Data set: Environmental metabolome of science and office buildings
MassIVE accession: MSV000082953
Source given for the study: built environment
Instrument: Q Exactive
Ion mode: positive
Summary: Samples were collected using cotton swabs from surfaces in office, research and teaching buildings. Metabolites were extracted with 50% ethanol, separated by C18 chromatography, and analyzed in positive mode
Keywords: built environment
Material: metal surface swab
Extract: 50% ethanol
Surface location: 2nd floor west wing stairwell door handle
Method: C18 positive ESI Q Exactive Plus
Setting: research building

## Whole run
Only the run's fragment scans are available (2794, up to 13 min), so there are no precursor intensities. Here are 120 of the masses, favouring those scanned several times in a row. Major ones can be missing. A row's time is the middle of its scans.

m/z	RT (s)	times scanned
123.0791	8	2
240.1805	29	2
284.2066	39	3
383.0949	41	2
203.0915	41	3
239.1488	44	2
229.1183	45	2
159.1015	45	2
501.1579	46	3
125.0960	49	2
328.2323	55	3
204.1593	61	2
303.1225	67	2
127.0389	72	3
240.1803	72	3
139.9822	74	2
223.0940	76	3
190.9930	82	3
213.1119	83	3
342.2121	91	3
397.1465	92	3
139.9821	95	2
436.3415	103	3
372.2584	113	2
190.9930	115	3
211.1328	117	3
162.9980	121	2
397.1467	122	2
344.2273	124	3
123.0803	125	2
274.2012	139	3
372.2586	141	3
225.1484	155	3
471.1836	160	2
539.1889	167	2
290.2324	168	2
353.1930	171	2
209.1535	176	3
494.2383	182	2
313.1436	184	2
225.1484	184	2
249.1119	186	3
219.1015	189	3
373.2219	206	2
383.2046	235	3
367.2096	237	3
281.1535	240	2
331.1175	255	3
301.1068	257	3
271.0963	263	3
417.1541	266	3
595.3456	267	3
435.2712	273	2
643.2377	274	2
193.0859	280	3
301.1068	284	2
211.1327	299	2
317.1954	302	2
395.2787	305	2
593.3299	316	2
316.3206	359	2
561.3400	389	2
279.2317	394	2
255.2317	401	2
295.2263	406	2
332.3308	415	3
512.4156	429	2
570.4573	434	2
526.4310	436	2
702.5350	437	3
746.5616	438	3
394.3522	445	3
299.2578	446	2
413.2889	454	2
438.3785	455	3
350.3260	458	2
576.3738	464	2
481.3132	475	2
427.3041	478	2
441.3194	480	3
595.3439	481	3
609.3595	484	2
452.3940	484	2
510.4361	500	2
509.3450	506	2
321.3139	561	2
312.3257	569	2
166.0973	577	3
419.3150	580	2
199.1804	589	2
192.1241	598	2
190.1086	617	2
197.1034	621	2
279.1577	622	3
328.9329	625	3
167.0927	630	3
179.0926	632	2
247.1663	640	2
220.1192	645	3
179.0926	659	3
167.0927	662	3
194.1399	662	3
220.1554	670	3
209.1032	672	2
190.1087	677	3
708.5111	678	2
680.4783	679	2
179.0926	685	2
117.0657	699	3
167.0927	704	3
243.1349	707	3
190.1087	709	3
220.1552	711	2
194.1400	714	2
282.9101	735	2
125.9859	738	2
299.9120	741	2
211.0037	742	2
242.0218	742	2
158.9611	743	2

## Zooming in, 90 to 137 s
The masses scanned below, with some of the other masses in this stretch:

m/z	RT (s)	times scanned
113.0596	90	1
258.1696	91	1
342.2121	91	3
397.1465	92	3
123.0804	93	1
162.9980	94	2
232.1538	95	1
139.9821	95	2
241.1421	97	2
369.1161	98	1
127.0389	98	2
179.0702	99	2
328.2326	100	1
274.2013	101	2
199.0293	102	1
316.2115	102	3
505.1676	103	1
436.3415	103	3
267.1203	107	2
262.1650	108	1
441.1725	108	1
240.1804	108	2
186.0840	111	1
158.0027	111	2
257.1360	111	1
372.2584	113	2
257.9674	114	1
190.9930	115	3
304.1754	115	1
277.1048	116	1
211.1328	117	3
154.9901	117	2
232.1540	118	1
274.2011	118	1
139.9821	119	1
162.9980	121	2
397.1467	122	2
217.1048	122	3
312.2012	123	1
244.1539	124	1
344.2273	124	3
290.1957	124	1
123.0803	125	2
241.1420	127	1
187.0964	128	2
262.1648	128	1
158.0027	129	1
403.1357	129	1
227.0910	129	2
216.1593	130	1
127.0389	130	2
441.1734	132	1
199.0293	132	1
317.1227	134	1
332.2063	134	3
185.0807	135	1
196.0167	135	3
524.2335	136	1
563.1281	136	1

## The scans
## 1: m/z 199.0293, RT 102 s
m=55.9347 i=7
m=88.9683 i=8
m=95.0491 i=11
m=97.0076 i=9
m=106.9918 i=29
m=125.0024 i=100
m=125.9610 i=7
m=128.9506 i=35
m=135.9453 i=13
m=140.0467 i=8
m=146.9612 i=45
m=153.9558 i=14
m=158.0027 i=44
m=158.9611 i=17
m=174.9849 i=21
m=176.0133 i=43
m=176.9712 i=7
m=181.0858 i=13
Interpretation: Unassigned.

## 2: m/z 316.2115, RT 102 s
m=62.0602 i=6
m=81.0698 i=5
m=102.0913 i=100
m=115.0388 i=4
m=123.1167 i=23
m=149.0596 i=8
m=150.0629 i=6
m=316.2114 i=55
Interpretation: C16H30NO5+; most likely C16H29NO5 as [M+H]+. No structure assigned. Class: Fatty Acyls.
Annotated peaks:
m/z 316.2114 C16H30NO5+ precursor
m/z 149.0596 C9H9O2+
m/z 123.1167 C9H15+
m/z 115.0388 C5H7O3+
m/z 102.0913 C5H12NO+
m/z 81.0698 C6H9+
m/z 62.0602 C2H8NO+
Chance of each structure for C16H29NO5 [M+H]+:
COC(=O)CCC(=O)OCCN1C(C)(C)CC(O)CC1(C)C: 11%
CC1(C)CC(OC(=O)CCCC(=O)O)CC(C)(C)N1CCO (in silico): 3%
COC(=O)CCC(=O)OC1CC(C)(C)N(CCO)C(C)(C)C1 (in silico): 3%
not listed: 83%

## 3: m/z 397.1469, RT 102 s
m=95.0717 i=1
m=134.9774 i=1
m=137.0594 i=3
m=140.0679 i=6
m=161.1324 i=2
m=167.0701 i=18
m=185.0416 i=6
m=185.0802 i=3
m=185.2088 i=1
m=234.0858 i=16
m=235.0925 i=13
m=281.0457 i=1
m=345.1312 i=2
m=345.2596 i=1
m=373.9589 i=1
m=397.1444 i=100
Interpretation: [M+Na]+ of C17H26O9; a weak lead is Dihydrosyringin, COc1cc(CCCO)cc(OC)c1OC1OC(CO)C(O)C(O)C1O or something close to it.
Annotated peaks:
m/z 397.1444 C17H26NaO9+ precursor
m/z 234.0858 C11H15NaO4+•
m/z 185.0802 C9H13O4+
m/z 185.0416 C6H10NaO5+
m/z 167.0701 C9H11O3+
m/z 161.1324 C12H17+
m/z 137.0594 C8H9O2+
Chance of each structure for C17H26O9 [M+Na]+:
Dihydrosyringin, COc1cc(CCCO)cc(OC)c1OC1OC(CO)C(O)C(O)C1O: 41%
not listed: 59%

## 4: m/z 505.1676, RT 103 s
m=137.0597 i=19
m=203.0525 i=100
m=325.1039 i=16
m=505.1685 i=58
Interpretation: [M+Na]+ of C23H30O11; a weak lead is Hovetrichoside A, COc1cc(C(CO)C(OC2OC(CO)C(O)C(O)C2O)c2ccc(O)c(OC)c2)ccc1O or something close to it. Class: Stilbenes.
Annotated peaks:
m/z 505.1685 C23H30NaO11+ precursor
m/z 325.1039 C17H18NaO5+
m/z 203.0525 C6H12NaO6+
m/z 137.0597 C8H9O2+

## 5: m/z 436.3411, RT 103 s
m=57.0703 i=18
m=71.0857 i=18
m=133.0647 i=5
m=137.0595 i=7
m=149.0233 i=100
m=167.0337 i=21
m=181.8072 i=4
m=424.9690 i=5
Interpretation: C26H46NO4+; most likely C26H42O4 as [M+NH4]+. No structure assigned. Class: Benzene and substituted derivatives.
Annotated peaks:
m/z 167.0337 C8H7O4+
m/z 149.0233 C8H5O3+
m/z 137.0595 C8H9O2+
m/z 133.0647 C9H9O+
m/z 71.0857 C5H11+
m/z 57.0703 C4H9+
Chance of each structure for C26H42O4 [M+NH4]+:
Dinonyl phthalate, CCCCCCCCCOC(=O)c1ccccc1C(=O)OCCCCCCCCC: 11%
Octyl decyl phthalate, CCCCCCCCCCOC(=O)c1ccccc1C(=O)OCCCCCCCC: 5%
1-O-heptyl 2-O-undecyl benzene-1,2-dicarboxylate, CCCCCCCCCCCOC(=O)c1ccccc1C(=O)OCCCCCCC: 4%
bis(2-ethylheptyl) benzene-1,2-dicarboxylate, CCCCCC(CC)COC(=O)c1ccccc1C(=O)OCC(CC)CCCCC: 3%
not listed: 77%

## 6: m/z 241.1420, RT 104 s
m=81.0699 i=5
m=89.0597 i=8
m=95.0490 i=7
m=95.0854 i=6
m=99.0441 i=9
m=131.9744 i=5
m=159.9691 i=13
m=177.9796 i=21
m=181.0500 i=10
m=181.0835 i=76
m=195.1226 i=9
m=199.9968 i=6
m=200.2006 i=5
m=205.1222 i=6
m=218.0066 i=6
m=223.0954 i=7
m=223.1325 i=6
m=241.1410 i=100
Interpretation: By mass alone: 99.0441 C5H7O2+, 95.0854 C7H11+, 95.0490 C6H7O+, 89.0597 C4H9O2+, 81.0699 C6H9+.

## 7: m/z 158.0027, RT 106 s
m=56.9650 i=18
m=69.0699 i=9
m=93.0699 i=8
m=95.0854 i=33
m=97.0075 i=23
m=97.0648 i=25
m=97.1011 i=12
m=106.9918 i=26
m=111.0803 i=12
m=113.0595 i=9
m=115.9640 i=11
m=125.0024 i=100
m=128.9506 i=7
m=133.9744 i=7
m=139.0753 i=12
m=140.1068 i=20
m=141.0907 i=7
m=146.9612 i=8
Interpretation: Unknown.

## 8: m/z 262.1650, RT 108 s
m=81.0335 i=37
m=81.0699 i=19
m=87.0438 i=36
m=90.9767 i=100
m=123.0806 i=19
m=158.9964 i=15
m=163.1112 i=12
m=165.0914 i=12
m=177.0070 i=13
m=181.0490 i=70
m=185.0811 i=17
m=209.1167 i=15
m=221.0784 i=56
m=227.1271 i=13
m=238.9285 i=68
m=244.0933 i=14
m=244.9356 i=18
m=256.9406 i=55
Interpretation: C12H24NO5+; most likely C12H20O5 as [M+NH4]+. No structure assigned.

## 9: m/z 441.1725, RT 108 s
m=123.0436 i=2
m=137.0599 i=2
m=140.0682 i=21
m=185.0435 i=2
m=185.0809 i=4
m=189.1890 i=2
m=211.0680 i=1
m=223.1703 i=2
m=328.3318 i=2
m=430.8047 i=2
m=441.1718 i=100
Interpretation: Composition C19H30NaO10+; not identified further. A better scan would help confirm this.

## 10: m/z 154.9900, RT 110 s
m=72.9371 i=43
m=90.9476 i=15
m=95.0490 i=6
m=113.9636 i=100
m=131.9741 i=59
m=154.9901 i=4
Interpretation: Reads as inorganic or metal-containing ion.

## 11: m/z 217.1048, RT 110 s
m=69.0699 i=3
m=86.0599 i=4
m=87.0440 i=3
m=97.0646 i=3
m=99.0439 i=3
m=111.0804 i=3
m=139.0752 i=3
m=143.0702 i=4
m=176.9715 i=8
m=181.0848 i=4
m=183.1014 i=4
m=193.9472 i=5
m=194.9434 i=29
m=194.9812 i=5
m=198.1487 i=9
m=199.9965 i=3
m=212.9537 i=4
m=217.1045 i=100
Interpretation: Precursor loses 2 H2O to 181.0848. By mass alone: 143.0702 C7H11O3+, 86.0599 C4H8NO+.

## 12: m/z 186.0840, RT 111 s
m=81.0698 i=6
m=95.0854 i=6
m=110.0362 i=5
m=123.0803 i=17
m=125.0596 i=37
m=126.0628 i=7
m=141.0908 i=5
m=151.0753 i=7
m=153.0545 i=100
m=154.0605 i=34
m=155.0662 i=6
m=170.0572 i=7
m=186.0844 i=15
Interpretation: C9H13O4+; most likely C9H12O4 as [M+H]+. No structure assigned. The selected precursor is its M+1 isotope peak.

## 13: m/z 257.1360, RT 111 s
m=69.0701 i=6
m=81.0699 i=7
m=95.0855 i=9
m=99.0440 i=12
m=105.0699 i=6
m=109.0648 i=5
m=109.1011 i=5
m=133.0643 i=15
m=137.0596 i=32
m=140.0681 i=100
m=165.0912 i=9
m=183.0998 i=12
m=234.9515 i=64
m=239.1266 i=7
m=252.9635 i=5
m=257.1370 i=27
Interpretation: By mass alone: 105.0699 C8H9+, 95.0855 C7H11+, 81.0699 C6H9+, 69.0701 C5H9+.

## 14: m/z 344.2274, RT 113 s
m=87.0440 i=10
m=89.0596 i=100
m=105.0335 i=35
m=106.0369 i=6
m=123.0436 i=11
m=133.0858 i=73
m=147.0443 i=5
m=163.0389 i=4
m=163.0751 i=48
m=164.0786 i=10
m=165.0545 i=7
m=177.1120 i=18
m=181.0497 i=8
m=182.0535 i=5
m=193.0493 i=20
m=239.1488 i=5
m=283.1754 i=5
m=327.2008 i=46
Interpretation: [M+NH4]+ of C14H30O8, probably heptaethylene glycol, OCCOCCOCCOCCOCCOCCOCCO. Class: Organooxygen compounds.
Annotated peaks:
m/z 327.2008 C14H31O8+
m/z 283.1754 C12H27O7+
m/z 239.1488 C10H23O6+
m/z 177.1120 C8H17O4+
m/z 165.0545 C9H9O3+
m/z 163.0751 C10H11O2+
m/z 147.0443 C9H7O2+
m/z 133.0858 C6H13O3+
m/z 123.0436 C7H7O2+
m/z 105.0335 C7H5O+
m/z 89.0596 C4H9O2+
m/z 87.0440 C4H7O2+
Chance of each structure for C14H30O8 [M+NH4]+:
heptaethylene glycol, OCCOCCOCCOCCOCCOCCOCCO: 86%
not listed: 14%

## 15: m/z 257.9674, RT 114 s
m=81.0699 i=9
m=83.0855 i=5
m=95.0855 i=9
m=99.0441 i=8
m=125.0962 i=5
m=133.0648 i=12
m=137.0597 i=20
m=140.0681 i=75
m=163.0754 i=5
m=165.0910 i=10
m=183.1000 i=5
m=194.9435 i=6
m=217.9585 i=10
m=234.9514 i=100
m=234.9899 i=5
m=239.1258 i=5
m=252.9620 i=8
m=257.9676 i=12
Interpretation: Reads as inorganic or metal-containing ion. A better scan would help confirm this.

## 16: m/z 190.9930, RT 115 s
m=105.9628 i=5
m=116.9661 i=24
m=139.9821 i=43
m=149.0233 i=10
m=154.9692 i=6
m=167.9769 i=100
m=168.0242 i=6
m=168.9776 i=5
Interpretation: Reads as inorganic or metal-containing ion.

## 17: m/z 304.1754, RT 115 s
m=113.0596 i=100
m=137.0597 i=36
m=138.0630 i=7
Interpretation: [M+NH4]+ of C14H22O6, probably C=C(C)C(=O)OCCOCCOCCOC(=O)C(=C)C. Class: Carboxylic acids and derivatives.
Annotated peaks:
m/z 137.0597 C8H9O2+
m/z 113.0596 C6H9O2+
Chance of each structure for C14H22O6 [M+NH4]+:
C=C(C)C(=O)OCCOCCOCCOC(=O)C(=C)C: 76%
not listed: 24%

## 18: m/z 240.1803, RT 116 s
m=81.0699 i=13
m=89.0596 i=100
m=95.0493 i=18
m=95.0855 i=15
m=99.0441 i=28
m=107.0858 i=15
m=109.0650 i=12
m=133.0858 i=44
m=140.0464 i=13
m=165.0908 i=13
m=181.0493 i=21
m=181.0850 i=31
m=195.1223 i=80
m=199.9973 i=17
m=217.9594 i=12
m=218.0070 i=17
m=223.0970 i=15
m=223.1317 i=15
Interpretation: C10H26NO5+; most likely C10H22O5 as [M+NH4]+. No structure assigned. A better scan would help confirm this.
Annotated peaks:
m/z 195.1223 C8H19O5+
m/z 109.0650 C7H9O+
m/z 107.0858 C8H11+
m/z 99.0441 C5H7O2+
m/z 95.0855 C7H11+
m/z 95.0493 C6H7O+
m/z 89.0596 C4H9O2+
m/z 81.0699 C6H9+

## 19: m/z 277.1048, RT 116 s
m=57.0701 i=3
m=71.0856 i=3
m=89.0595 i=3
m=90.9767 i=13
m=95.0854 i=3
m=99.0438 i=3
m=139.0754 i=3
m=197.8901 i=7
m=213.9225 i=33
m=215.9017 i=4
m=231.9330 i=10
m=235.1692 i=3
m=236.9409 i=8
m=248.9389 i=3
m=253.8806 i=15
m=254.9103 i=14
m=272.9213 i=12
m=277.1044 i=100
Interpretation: Best ion formula, uncertain: C13H18NaO5+. A better scan would help confirm this.

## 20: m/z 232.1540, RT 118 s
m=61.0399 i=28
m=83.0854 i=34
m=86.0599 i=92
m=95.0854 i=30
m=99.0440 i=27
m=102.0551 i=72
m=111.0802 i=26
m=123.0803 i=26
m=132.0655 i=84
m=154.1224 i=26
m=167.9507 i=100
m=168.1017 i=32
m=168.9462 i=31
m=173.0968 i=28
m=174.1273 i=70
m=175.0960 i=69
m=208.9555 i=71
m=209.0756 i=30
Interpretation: Composition C11H22NO4+; not identified further.
Annotated peaks:
m/z 175.0960 C8H15O4+
m/z 168.1017 C9H14NO2+
m/z 154.1224 C9H16NO+
m/z 132.0655 C5H10NO3+
m/z 123.0803 C8H11O+
m/z 111.0802 C7H11O+
m/z 102.0551 C4H8NO2+
m/z 99.0440 C5H7O2+
m/z 95.0854 C7H11+
m/z 86.0599 C4H8NO+
m/z 83.0854 C6H11+

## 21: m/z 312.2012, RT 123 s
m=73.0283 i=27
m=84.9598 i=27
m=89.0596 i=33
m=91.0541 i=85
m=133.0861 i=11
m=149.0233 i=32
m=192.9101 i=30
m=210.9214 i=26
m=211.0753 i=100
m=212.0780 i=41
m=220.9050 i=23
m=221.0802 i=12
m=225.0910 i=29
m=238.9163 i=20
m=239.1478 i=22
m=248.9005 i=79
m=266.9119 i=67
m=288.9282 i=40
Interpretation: Best ion formula, uncertain: C13H30NO7+. A better scan would help confirm this. Some main peaks are unassigned, so the spectrum may be mixed.

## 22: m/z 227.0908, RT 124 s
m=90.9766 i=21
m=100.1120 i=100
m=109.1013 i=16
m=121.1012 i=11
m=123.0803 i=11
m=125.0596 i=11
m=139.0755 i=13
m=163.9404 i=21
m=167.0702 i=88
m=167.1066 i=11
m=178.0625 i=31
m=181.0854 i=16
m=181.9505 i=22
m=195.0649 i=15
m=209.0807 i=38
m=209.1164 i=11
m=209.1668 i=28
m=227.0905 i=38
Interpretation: C11H15O5+; most likely C11H14O5 as [M+H]+. No structure assigned.
Annotated peaks:
m/z 227.0905 C11H15O5+ precursor
m/z 209.0807 C11H13O4+
m/z 195.0649 C10H11O4+
m/z 181.0854 C10H13O3+
m/z 178.0625 C10H10O3+•
m/z 167.0702 C9H11O3+
m/z 139.0755 C8H11O2+
m/z 125.0596 C7H9O2+
m/z 123.0803 C8H11O+
m/z 121.1012 C9H13+
m/z 109.1013 C8H13+

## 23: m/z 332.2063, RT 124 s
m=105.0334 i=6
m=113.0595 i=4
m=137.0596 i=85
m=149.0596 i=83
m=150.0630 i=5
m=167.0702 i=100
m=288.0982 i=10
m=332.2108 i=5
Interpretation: C16H30NO6+; most likely C16H26O6 as [M+NH4]+. No structure assigned. A better scan would help confirm this.
Annotated peaks:
m/z 167.0702 C9H11O3+
m/z 149.0596 C9H9O2+
m/z 137.0596 C8H9O2+
m/z 113.0595 C6H9O2+
m/z 105.0334 C7H5O+

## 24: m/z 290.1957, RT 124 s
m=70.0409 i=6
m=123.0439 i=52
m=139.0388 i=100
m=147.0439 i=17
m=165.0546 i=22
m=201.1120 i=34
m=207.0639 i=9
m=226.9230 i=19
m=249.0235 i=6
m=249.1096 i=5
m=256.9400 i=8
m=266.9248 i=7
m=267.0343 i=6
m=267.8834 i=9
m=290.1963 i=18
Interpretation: Best ion formula, uncertain: C14H28NO5+. A better scan would help confirm this.
Annotated peaks:
m/z 290.1963 C14H28NO5+ precursor
m/z 201.1120 C10H17O4+
m/z 147.0439 C9H7O2+
m/z 139.0388 C7H7O3+
m/z 123.0439 C7H7O2+

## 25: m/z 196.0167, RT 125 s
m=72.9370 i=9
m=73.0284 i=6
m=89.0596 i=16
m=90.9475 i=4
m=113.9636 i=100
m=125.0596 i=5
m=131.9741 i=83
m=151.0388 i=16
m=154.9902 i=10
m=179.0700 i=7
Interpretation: Reads as iron adduct ion (FeC6H10N3O+).

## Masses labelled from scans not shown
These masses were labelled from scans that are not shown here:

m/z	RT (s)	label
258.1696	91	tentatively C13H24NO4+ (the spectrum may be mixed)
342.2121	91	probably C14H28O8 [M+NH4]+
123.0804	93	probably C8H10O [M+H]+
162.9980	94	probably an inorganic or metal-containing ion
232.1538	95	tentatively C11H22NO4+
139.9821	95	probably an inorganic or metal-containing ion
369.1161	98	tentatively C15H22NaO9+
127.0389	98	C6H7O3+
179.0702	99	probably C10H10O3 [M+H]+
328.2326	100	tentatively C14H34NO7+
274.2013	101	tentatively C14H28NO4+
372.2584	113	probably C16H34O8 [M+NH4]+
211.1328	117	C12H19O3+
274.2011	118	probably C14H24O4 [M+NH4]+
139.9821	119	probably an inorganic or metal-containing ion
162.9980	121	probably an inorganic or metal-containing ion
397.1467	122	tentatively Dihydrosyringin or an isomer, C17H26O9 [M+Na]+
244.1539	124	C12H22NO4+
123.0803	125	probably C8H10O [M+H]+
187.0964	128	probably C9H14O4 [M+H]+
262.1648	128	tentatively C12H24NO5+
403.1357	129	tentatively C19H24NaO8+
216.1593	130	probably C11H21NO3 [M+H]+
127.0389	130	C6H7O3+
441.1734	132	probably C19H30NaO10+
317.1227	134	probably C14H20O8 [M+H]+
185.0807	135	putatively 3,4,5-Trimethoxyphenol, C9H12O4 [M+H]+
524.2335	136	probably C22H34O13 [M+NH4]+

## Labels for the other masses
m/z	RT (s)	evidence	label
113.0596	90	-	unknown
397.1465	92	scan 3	tentatively Dihydrosyringin or an isomer, C17H26O9 [M+Na]+
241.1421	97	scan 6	unknown
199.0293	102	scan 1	unknown
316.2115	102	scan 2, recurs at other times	probably C16H29NO5 [M+H]+ (perhaps background, or a peak's tail)
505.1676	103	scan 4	tentatively Hovetrichoside A or an isomer, C23H30O11 [M+Na]+
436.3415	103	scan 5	probably C26H42O4 [M+NH4]+
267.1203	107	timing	probably [M+Na]+ of the molecule that gives 262.1650 (C12H20O5)
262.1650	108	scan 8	probably C12H20O5 [M+NH4]+
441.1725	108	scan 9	probably C19H30NaO10+
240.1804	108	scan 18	probably C10H22O5 [M+NH4]+
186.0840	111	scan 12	perhaps an isotope peak of C9H13O4+
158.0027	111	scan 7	unknown
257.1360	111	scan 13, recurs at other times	unknown (perhaps background, or a peak's tail)
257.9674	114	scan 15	probably an inorganic or metal-containing ion
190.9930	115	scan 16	probably an inorganic or metal-containing ion
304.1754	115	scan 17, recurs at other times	likely C=C(C)C(=O)OCCOCCOCCOC(=O)C(=C)C, C14H22O6 [M+NH4]+, usually a lab contaminant (perhaps background, or a peak's tail)
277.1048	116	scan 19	tentatively C13H18NaO5+
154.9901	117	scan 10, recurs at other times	probably an inorganic or metal-containing ion (perhaps background, or a peak's tail)
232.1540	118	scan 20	C11H22NO4+
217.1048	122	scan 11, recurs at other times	unknown (perhaps background, or a peak's tail)
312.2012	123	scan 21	tentatively C13H30NO7+ (the spectrum may be mixed)
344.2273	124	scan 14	likely heptaethylene glycol, C14H30O8 [M+NH4]+, usually a lab contaminant
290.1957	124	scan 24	tentatively C14H28NO5+
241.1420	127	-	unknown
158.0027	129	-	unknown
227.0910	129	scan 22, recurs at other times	probably C11H14O5 [M+H]+ (perhaps background, or a peak's tail)
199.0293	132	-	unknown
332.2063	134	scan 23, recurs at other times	probably C16H26O6 [M+NH4]+ (perhaps background, or a peak's tail)
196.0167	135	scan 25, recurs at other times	probably an iron adduct ion (perhaps background, or a peak's tail)
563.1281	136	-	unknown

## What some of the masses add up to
- At 108 s, 2 masses probably come from one molecule, C12H20O5: 262.1650 [M+NH4]+ and 267.1203 [M+Na]+.